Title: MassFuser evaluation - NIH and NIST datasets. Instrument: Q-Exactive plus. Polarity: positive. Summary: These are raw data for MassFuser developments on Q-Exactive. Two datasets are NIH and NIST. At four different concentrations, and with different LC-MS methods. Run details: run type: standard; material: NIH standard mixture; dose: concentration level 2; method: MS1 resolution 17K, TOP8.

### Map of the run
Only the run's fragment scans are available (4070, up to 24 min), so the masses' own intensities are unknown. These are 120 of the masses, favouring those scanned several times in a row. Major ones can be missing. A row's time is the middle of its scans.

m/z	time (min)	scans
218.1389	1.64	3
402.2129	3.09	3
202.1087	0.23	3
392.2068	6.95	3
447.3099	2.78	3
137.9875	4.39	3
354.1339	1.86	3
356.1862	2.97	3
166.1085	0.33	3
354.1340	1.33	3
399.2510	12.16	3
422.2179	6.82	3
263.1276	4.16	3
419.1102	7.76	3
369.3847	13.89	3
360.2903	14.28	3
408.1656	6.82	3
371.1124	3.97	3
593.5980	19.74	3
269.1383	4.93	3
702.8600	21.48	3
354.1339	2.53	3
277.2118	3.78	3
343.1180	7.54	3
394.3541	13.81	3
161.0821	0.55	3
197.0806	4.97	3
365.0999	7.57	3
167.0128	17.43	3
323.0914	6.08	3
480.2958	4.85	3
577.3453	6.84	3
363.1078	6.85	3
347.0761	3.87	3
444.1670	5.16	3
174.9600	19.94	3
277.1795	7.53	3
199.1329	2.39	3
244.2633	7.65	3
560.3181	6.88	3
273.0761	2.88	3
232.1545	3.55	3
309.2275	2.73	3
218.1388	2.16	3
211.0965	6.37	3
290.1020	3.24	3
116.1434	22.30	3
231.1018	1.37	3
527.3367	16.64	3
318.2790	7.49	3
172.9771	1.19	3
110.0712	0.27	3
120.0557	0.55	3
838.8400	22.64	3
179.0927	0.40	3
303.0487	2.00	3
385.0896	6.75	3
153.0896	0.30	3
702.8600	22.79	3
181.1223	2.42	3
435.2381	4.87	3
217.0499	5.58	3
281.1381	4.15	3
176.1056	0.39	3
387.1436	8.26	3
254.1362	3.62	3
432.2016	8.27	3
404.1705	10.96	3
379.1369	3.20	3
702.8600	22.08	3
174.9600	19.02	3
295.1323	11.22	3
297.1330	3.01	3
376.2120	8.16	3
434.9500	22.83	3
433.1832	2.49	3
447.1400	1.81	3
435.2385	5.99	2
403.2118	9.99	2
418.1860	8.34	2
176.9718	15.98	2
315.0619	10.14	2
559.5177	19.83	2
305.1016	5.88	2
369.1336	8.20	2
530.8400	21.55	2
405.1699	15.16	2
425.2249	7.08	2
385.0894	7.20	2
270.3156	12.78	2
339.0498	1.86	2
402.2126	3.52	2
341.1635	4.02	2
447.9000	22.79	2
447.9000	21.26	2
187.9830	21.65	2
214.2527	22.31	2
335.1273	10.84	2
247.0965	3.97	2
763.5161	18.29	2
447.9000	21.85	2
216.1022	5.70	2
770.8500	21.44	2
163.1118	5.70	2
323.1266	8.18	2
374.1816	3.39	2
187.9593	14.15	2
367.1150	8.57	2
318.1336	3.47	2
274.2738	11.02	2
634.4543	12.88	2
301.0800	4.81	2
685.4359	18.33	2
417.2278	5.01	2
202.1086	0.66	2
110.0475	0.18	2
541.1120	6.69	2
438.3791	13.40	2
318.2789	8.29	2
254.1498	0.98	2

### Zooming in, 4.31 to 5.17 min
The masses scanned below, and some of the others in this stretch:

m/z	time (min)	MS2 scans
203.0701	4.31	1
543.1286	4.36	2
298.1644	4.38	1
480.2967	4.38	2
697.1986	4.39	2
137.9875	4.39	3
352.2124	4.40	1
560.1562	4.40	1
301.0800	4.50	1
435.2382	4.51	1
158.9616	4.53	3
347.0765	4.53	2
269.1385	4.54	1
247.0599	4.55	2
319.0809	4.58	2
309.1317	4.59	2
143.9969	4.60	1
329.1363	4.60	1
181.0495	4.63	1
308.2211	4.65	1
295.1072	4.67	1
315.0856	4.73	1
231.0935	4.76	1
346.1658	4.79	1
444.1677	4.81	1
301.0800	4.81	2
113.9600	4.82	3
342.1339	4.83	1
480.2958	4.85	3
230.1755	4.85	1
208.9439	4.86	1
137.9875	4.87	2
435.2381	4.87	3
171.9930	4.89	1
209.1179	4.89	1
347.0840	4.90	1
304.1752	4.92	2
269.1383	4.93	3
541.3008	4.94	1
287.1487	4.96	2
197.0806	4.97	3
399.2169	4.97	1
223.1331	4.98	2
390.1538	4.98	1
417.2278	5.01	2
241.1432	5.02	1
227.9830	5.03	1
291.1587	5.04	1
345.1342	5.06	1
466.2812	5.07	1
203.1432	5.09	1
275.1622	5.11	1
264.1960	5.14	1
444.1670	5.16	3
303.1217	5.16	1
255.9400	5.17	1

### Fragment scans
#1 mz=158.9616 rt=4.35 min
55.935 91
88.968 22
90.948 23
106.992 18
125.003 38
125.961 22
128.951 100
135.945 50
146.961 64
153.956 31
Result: Likely salt cluster ion. (p = 0.80)

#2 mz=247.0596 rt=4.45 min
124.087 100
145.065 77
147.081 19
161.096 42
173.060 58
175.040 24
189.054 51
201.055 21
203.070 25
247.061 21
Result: C13H11O5+; most likely C13H10O5 as [M+H]+. No structure assigned. A better scan would help confirm this. (p = 0.74).
Chance of each structure for C13H10O5 [M+H]+:
  21% O=C1OCC2C(=O)c3cc4c(cc3CC12)OCO4
  19% O=C1OCC2C3OC(c4cc5c(cc43)OCO5)C12
  60% other
Fragment ions:
  m/z 247.061 C13H11O5+ precursor
  m/z 203.070 C12H11O3+ (CO2 lost)
  m/z 201.055 C12H9O3+ (CH2O2 lost)
  m/z 189.054 C11H9O3+ (C2H2O2 lost)
  m/z 175.040 C10H7O3+ (C3H4O2 lost)
  m/z 173.060 C11H9O2+ (C2H2O3 lost)
  m/z 147.081 C10H11O+ (C3O4 lost)
  m/z 145.065 C10H9O+

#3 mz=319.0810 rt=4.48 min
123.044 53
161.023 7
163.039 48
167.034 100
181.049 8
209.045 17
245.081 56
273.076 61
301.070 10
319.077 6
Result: [M+H]+ of C16H14O7; best candidate, uncertain: COc1cc(O)c2c(c1)OC(c1ccc(O)c(O)c1)C(O)C2=O. (p = 0.57). Likely class: Flavonoids.
Chance of each structure for C16H14O7 [M+H]+:
  57% COc1cc(O)c2c(c1)OC(c1ccc(O)c(O)c1)C(O)C2=O
  11% Cc1c(O)cc2c(c1O)C(=O)C(O)C(c1ccc(O)c(O)c1)O2
  5% Cc1c(O)cc(O)c2c1OC(c1ccc(O)c(O)c1)C(O)C2=O
  27% other
Fragment ions:
  m/z 301.070 C16H13O6+ (H2O lost)
  m/z 273.076 C15H13O5+ (CH2O2 lost)
  m/z 245.081 C14H13O4+ (C2H2O3 lost)
  m/z 209.045 C10H9O5+
  m/z 181.049 C9H9O4+
  m/z 167.034 C8H7O4+
  m/z 163.039 C9H7O3+
  m/z 161.023 C9H5O3+
  m/z 123.044 C7H7O2+

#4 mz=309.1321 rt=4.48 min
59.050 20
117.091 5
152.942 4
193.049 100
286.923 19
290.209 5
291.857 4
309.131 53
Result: Fragments with one fitting formula: 59.050 C3H7O+. Candidate ion formulas, none certain: C16H21O6+, score 0.22.

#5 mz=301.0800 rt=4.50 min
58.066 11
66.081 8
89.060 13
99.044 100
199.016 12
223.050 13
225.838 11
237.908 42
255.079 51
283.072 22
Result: Fragments with one fitting formula: 99.044 C5H7O2+, 89.060 C4H9O2+, 58.066 C3H8N+.

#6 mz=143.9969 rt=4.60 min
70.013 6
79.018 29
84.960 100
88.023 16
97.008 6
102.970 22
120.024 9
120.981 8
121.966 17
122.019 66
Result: Likely inorganic or metal-containing ion. A better scan would help confirm this. (p = 0.78)

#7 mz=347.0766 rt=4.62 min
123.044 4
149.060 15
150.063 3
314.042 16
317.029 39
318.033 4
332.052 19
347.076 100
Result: The ion is C17H15O8+. (p = 1.00). Likely class: Flavonoids.
Fragment ions:
  m/z 347.076 C17H15O8+ precursor
  m/z 332.052 C16H12O8+•
  m/z 317.029 C15H9O8+ (C2H6 lost)
  m/z 314.042 C16H10O7+•
  m/z 149.060 C9H9O2+
  m/z 123.044 C7H7O2+

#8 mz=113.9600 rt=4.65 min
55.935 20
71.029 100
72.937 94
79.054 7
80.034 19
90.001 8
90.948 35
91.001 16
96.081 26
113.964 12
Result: Unknown.

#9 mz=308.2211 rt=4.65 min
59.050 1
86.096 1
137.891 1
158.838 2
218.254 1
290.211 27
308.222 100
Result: Best ion formula, uncertain: C18H30NO3+. (p = 0.72).
Chance of each structure for C18H29NO3 [M+H]+:
  12% O=C(O)CC1(CN2CC3(CCCCC3)CC2=O)CCCCC1
  88% other
Fragment ions:
  m/z 308.222 C18H30NO3+ precursor
  m/z 290.211 C18H28NO2+ (H2O lost)
  m/z 86.096 C5H12N+
  m/z 59.050 C3H7O+

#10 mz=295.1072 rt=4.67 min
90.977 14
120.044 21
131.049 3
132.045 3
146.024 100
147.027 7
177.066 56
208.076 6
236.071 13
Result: Putatively cyclopenin (C17H14N2O3, [M+H]+): CN1C(=O)c2ccccc2NC(=O)C12OC2c1ccccc1. Class: Benzodiazepines.
Fragment ions:
  m/z 236.071 C15H10NO2+ (C2H5NO lost)
  m/z 208.076 C14H10NO+ (C3H5NO2 lost)
  m/z 177.066 C9H9N2O2+
  m/z 132.045 C8H6NO+
  m/z 120.044 C7H6NO+

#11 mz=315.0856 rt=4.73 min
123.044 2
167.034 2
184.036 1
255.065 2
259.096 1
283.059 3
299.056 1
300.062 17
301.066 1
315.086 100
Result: C17H15O6+; most likely C17H14O6 as [M+H]+. No structure assigned. (p = 0.97).
Chance of each structure for C17H14O6 [M+H]+:
  10% 7,3'-Di-O-methylorobol, COc1cc(O)c2c(=O)c(-c3ccc(O)c(OC)c3)coc2c1
  4% Odoratin, COc1ccc(-c2coc3cc(O)c(OC)cc3c2=O)cc1O
  86% other
Fragment ions:
  m/z 315.086 C17H15O6+ precursor
  m/z 300.062 C16H12O6+•
  m/z 299.056 C16H11O6+ (CH4 lost)
  m/z 283.059 C16H11O5+ (CH4O lost)
  m/z 259.096 C15H15O4+ (C2O2 lost)
  m/z 255.065 C15H11O4+ (C2H4O2 lost)
  m/z 167.034 C8H7O4+
  m/z 123.044 C7H7O2+

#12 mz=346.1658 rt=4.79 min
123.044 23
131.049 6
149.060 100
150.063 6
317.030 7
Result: The ion is C19H24NO5+. (p = 1.00).
Fragment ions:
  m/z 149.060 C9H9O2+
  m/z 131.049 C9H7O+
  m/z 123.044 C7H7O2+

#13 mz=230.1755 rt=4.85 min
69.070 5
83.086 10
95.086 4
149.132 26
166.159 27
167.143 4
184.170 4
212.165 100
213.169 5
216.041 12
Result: C12H24NO3+; most likely C12H23NO3 as [M+H]+. No structure assigned. (p = 0.95). Likely class: Fatty Acyls.
Chance of each structure for C12H23NO3 [M+H]+:
  21% 12-amino-12-oxododecanoic acid, NC(=O)CCCCCCCCCCC(=O)O (in silico)
  79% other
Fragment ions:
  m/z 212.165 C12H22NO2+ (H2O lost)
  m/z 167.143 C11H19O+ (CH5NO2 lost)
  m/z 166.159 C11H20N+ (CH2O2 + H2O lost)
  m/z 149.132 C11H17+
  m/z 83.086 C6H11+
  m/z 69.070 C5H9+

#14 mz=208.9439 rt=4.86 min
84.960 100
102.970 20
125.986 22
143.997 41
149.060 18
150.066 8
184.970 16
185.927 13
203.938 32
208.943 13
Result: Likely inorganic or metal-containing ion. (p = 0.80)

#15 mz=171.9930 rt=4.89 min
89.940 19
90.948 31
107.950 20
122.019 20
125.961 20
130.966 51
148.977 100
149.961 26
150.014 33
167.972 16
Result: Likely inorganic or metal-containing ion. (p = 0.80)

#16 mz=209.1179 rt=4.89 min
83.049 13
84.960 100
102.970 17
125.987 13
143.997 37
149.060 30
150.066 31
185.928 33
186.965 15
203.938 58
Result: The ion is C12H17O3+. A better scan would help confirm this. Some main peaks are unassigned, so the spectrum may be mixed.

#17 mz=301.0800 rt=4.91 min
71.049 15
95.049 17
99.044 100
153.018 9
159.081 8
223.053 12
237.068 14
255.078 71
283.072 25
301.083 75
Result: Fragments with one fitting formula: 99.044 C5H7O2+, 95.049 C6H7O+, 71.049 C4H7O+.

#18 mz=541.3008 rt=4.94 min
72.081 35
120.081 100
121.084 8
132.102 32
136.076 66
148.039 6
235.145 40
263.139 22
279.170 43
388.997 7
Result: C29H41N4O6+; most likely C29H40N4O6 as [M+H]+. No structure assigned. (p = 0.99). Likely class: Polypeptides.
Chance of each structure for C29H40N4O6 [M+H]+:
  17% CC(C)CC(NC(=O)C(Cc1ccccc1)NC(=O)C(Cc1ccc(O)cc1)NC(=O)C(N)C(C)C)C(=O)O (in silico)
  83% other
Fragment ions:
  m/z 279.170 C15H23N2O3+
  m/z 263.139 C14H19N2O3+
  m/z 235.145 C13H19N2O2+
  m/z 148.039 C8H6NO2+
  m/z 136.076 C8H10NO+
  m/z 132.102 C6H14NO2+
  m/z 120.081 C8H10N+
  m/z 72.081 C4H10N+

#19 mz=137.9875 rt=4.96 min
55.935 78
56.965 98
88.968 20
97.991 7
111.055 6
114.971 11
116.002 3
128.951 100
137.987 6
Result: Likely inorganic or metal-containing ion. (p = 0.80)

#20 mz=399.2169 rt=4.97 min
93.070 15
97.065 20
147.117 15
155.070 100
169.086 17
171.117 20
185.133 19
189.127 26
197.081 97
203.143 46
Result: The ion is C24H31O5+. (p = 1.00).
Chance of each structure:
  22% Penicyrone B, COc1c(C)c(C(C)(O)C=C(C)C(O)C(C)=CC2(C)OC(C)C3(C)OC23)oc(=O)c1C as [M+H-2H2O]+
  19% Verrucosidin, COc1c(C)c(C2(C)OC2C(C)=CC(C)=CC2(C)OC(C)C3(C)OC23)oc(=O)c1C as [M+H-H2O]+
  16% Verrucosidinol, COc1c(C)c(C(C)(O)C(O)C(C)=CC(C)=CC2(C)OC(C)C3(C)OC23)oc(=O)c1C as [M+H-2H2O]+
  43% other
Fragment ions:
  m/z 203.143 C14H19O+
  m/z 197.081 C10H13O4+
  m/z 189.127 C13H17O+
  m/z 185.133 C14H17+
  m/z 171.117 C13H15+
  m/z 169.086 C9H13O3+
  m/z 155.070 C8H11O3+
  m/z 147.117 C11H15+
  m/z 97.065 C6H9O+
  m/z 93.070 C7H9+

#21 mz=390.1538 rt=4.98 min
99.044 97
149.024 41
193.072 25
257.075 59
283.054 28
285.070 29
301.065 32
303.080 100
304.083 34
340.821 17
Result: Fragments with one fitting formula: 99.044 C5H7O2+.

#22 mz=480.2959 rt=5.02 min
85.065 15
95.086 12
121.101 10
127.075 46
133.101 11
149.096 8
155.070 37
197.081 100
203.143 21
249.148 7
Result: C26H42NO7+; most likely C26H38O7 as [M+NH4]+. No structure assigned. (p = 0.98). Likely class: Pyrans.
Chance of each structure for C26H38O7 [M+NH4]+:
  11% COc1c(C)c(C(C)(O)C=C(C)C(O)C(C)=CC2(C)OC(C)C3(C)C(C)OC23)oc(=O)c1C (in silico)
  89% other
Fragment ions:
  m/z 249.148 C15H21O3+
  m/z 203.143 C14H19O+
  m/z 197.081 C10H13O4+
  m/z 155.070 C8H11O3+
  m/z 149.096 C10H13O+
  m/z 133.101 C10H13+
  m/z 127.075 C7H11O2+
  m/z 121.101 C9H13+
  m/z 95.086 C7H11+
  m/z 85.065 C5H9O+

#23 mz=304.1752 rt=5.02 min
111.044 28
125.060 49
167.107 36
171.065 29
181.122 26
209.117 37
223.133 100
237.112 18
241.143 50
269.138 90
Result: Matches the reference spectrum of methyl 2-ethyl-4-[(3R,4R,5S)-5-hydroxy-4,5-dimethyl-2-oxooxolan-3-yl]-2-methyl-3-oxobutanoate. Formula C14H22O6, ion [M+NH4]+, structure CCC(C)(C(=O)CC1C(=O)OC(C)(O)C1C)C(=O)OC. Belongs to Fatty Acyls.
Fragment ions:
  m/z 269.138 C14H21O5+ (H2O + NH3 lost)
  m/z 241.143 C13H21O4+ (CH5NO2 lost)
  m/z 237.112 C13H17O4+
  m/z 223.133 C13H19O3+
  m/z 209.117 C12H17O3+
  m/z 181.122 C11H17O2+
  m/z 171.065 C8H11O4+ (piece *C(=O)CC1C(=O)OC(C)(O)C1C)
  m/z 167.107 C10H15O2+
  m/z 125.060 C7H9O2+
  m/z 111.044 C6H7O2+

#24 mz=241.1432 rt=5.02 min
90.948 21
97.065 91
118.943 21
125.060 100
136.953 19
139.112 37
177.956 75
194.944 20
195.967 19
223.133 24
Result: Best ion formula, uncertain: C13H21O4+. This ion alone may not settle the call. (p = 0.60).
Fragment ions:
  m/z 223.133 C13H19O3+ (H2O lost)
  m/z 139.112 C9H15O+
  m/z 125.060 C7H9O2+
  m/z 97.065 C6H9O+

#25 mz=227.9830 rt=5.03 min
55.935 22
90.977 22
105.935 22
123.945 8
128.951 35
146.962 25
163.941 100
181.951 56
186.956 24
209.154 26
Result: Likely inorganic or metal-containing ion. (p = 0.80)

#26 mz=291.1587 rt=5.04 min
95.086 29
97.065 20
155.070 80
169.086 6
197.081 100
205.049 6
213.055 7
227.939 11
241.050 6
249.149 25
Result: C17H23O4+; most likely C17H22O4 as [M+H]+. No structure assigned. (p = 0.80). Likely class: Pyrans.
Fragment ions:
  m/z 249.149 C15H21O3+ (C2H2O lost)
  m/z 205.049 C11H9O4+ (C6H14 lost)
  m/z 197.081 C10H13O4+ (C7H10 lost)
  m/z 169.086 C9H13O3+
  m/z 155.070 C8H11O3+
  m/z 97.065 C6H9O+
  m/z 95.086 C7H11+

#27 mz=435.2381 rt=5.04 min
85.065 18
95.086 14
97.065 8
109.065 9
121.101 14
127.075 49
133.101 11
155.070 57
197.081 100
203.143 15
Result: [M+H]+ of C24H34O7; probably Verrucosidinol, COc1c(C)c(C(C)(O)C(O)C(C)=CC(C)=CC2(C)OC(C)C3(C)OC23)oc(=O)c1C or a near isomer. (p = 0.74). Likely class: Pyrans.
Fragment ions:
  m/z 203.143 C14H19O+
  m/z 197.081 C10H13O4+
  m/z 155.070 C8H11O3+
  m/z 133.101 C10H13+
  m/z 127.075 C7H11O2+
  m/z 121.101 C9H13+
  m/z 109.065 C7H9O+
  m/z 97.065 C6H9O+
  m/z 95.086 C7H11+
  m/z 85.065 C5H9O+

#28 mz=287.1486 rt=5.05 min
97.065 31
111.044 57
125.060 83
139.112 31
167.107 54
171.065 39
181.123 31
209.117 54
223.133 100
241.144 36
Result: Comes out with scan 23, and the two masses fit one molecule, C14H22O6, as [M+NH4]+ there and [M+H]+ here. methyl 2-ethyl-4-[(3R,4R,5S)-5-hydroxy-4,5-dimethyl-2-oxooxolan-3-yl]-2-methyl-3-oxobutanoate, C14H22O6, [M+H]+, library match (level 2). SMILES CCC(C)(C(=O)CC1C(=O)OC(C)(O)C1C)C(=O)OC. Compound class: Lipids and lipid-like molecules > Fatty Acyls.
Fragment ions:
  m/z 241.144 C13H21O4+ (CH2O2 lost)
  m/z 223.133 C13H19O3+ (CH2O2 + H2O lost)
  m/z 209.117 C12H17O3+ (C2H6O3 lost)
  m/z 181.123 C11H17O2+
  m/z 171.065 C8H11O4+ (piece *C(=O)CC1C(=O)OC(C)(O)C1C)
  m/z 167.107 C10H15O2+
  m/z 139.112 C9H15O+
  m/z 125.060 C7H9O2+
  m/z 111.044 C6H7O2+
  m/z 97.065 C6H9O+

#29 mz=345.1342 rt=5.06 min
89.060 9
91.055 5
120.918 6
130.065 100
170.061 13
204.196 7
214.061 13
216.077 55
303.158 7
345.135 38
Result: Tentatively Glyantrypine, O=C1NCc2nc3ccccc3c(=O)n2C1Cc1c[nH]c2ccccc12 or a related isomer (C20H16N4O2, [M+H]+). (p = 0.50). Likely class: Diazanaphthalenes.
Chance of each structure for C20H16N4O2 [M+H]+:
  26% Glyantrypine, O=C1NCc2nc3ccccc3c(=O)n2C1Cc1c[nH]c2ccccc12
  6% O=C1Cn2c(nc3ccccc3c2=O)C(Cc2c[nH]c3ccccc23)N1
  4% O=C1NCc2nc3ccccc3c(=O)n2C1Cc1cc2ccccc2[nH]1
  64% other
Fragment ions:
  m/z 345.135 C20H17N4O2+ precursor
  m/z 216.077 C11H10N3O2+
  m/z 214.061 C11H8N3O2+
  m/z 170.061 C11H8NO+
  m/z 130.065 C9H8N+
  m/z 91.055 C7H7+

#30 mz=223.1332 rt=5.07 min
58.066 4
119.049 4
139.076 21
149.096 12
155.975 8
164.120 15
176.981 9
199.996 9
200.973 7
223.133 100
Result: Best ion formula, uncertain: C13H19O3+. (p = 0.67).
Fragment ions:
  m/z 223.133 C13H19O3+ precursor
  m/z 164.120 C11H16O+•
  m/z 149.096 C10H13O+ (C3H6O2 lost)
  m/z 139.076 C8H11O2+ (C5H8O lost)
  m/z 119.049 C8H7O+

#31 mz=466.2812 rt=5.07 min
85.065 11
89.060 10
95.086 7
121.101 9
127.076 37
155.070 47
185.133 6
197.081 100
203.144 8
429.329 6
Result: C25H40NO7+; most likely C25H36O7 as [M+NH4]+. No structure assigned. (p = 0.74). Likely class: Pyrans.
Chance of each structure for C25H36O7 [M+NH4]+:
  21% Methyl isoverrucosidinol, COc1c(C)c(C(C)(O)C(OC)C(C)=CC(C)=CC2(C)OC(C)C3(C)OC23)oc(=O)c1C
  8% Methyl penicyrone, COc1c(C)c(C(C)(O)C=C(C)C(OC)C(C)=CC2(C)OC(C)C3(C)OC23)oc(=O)c1C
  71% other
Fragment ions:
  m/z 203.144 C14H19O+
  m/z 197.081 C10H13O4+
  m/z 185.133 C14H17+
  m/z 155.070 C8H11O3+
  m/z 127.076 C7H11O2+
  m/z 121.101 C9H13+
  m/z 95.086 C7H11+
  m/z 85.065 C5H9O+

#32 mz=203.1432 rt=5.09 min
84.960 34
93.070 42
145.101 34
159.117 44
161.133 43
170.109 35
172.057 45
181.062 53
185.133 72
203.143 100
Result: The ion is C14H19O+. May be an in-source fragment. (p = 0.99).
Fragment ions:
  m/z 203.143 C14H19O+ precursor
  m/z 185.133 C14H17+ (H2O lost)
  m/z 170.109 C13H14+•
  m/z 161.133 C12H17+ (C2H2O lost)
  m/z 159.117 C12H15+ (C2H4O lost)
  m/z 145.101 C11H13+ (C3H6O lost)
  m/z 93.070 C7H9+

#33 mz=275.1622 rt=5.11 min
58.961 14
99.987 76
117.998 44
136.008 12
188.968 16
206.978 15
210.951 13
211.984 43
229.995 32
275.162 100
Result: Best ion formula, uncertain: C15H24NaO3+. This ion alone may not settle the call. Some main peaks are unassigned, so the spectrum may be mixed.

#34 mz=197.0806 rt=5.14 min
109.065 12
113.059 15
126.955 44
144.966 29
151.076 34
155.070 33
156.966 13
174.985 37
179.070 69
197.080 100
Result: The ion is C10H13O4+. May be an in-source fragment.

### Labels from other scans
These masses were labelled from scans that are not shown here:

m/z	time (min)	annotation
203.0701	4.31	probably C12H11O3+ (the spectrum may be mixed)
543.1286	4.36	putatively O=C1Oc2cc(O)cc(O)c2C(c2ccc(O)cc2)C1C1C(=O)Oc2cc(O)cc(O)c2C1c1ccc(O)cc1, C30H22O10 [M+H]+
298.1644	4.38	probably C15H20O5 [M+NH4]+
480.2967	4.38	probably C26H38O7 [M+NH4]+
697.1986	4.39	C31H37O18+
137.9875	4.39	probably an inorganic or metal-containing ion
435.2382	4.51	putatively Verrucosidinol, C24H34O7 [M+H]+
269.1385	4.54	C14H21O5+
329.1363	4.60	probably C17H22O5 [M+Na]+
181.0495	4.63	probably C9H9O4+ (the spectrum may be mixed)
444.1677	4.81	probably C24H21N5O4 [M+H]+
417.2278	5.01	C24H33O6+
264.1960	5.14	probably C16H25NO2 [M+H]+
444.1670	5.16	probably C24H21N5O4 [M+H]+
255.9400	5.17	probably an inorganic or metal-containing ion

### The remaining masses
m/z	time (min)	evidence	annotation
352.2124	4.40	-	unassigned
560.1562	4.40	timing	probably [M+NH4]+ of the molecule that gives 543.1286 (C30H22O10)
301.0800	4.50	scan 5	unassigned
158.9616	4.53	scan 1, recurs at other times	probably a salt cluster ion (perhaps background, or a peak's tail)
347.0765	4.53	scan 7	C17H15O8+
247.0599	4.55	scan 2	probably C13H10O5 [M+H]+
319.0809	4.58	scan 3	tentatively COc1cc(O)c2c(c1)OC(c1ccc(O)c(O)c1)C(O)C2=O, C16H14O7 [M+H]+
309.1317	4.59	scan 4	unassigned
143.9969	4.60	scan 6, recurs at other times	probably an inorganic or metal-containing ion (perhaps background, or a peak's tail)
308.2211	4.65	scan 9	tentatively C18H30NO3+
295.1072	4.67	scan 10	putatively cyclopenin, C17H14N2O3 [M+H]+
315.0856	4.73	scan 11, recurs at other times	probably C17H14O6 [M+H]+ (perhaps background, or a peak's tail)
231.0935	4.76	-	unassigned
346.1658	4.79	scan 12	C19H24NO5+
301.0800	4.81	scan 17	unassigned
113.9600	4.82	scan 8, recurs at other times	unassigned (perhaps background, or a peak's tail)
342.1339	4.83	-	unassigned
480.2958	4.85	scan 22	probably C26H38O7 [M+NH4]+
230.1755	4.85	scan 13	probably C12H23NO3 [M+H]+
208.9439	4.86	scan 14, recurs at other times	probably an inorganic or metal-containing ion (perhaps background, or a peak's tail)
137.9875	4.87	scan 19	probably an inorganic or metal-containing ion
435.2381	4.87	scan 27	likely Verrucosidinol or an isomer, C24H34O7 [M+H]+
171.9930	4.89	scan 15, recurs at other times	probably an inorganic or metal-containing ion (perhaps background, or a peak's tail)
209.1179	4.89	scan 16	probably C12H17O3+ (the spectrum may be mixed)
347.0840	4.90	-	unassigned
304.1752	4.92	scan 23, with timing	probably [M+NH4]+ of the molecule that gives 287.1487 (C14H22O6)
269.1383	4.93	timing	probably [M+H-H2O]+ of the molecule that gives 287.1487 (C14H22O6)
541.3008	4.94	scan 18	probably C29H40N4O6 [M+H]+
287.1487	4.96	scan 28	putatively methyl 2-ethyl-4-[(3R,4R,5S)-5-hydroxy-4,5-dimethyl-2-oxooxolan-3-yl]-2-methyl-3-oxobutanoate, C14H22O6 [M+H]+
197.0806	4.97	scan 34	probably C10H13O4+
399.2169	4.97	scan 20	C24H31O5+
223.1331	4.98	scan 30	tentatively C13H19O3+
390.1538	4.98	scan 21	unassigned
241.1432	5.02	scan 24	tentatively C13H21O4+
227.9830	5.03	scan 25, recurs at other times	probably an inorganic or metal-containing ion (perhaps background, or a peak's tail)
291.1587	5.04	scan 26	probably C17H22O4 [M+H]+
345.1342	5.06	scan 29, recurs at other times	tentatively Glyantrypine or an isomer, C20H16N4O2 [M+H]+ (perhaps background, or a peak's tail)
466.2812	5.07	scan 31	probably C25H36O7 [M+NH4]+
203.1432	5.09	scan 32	C14H19O+
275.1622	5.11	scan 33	tentatively C15H24NaO3+ (the spectrum may be mixed)
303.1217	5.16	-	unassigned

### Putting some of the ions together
- At 4.36 min, 2 masses probably come from one molecule, putatively O=C1Oc2cc(O)cc(O)c2C(c2ccc(O)cc2)C1C1C(=O)Oc2cc(O)cc(O)c2C1c1ccc(O)cc1 (C30H22O10): 543.1286 [M+H]+ and 560.1562 [M+NH4]+.
- At 4.96 min, 3 masses probably come from one molecule, putatively methyl 2-ethyl-4-[(3R,4R,5S)-5-hydroxy-4,5-dimethyl-2-oxooxolan-3-yl]-2-methyl-3-oxobutanoate (C14H22O6): 287.1487 [M+H]+, 304.1752 [M+NH4]+ and 269.1383 [M+H-H2O]+.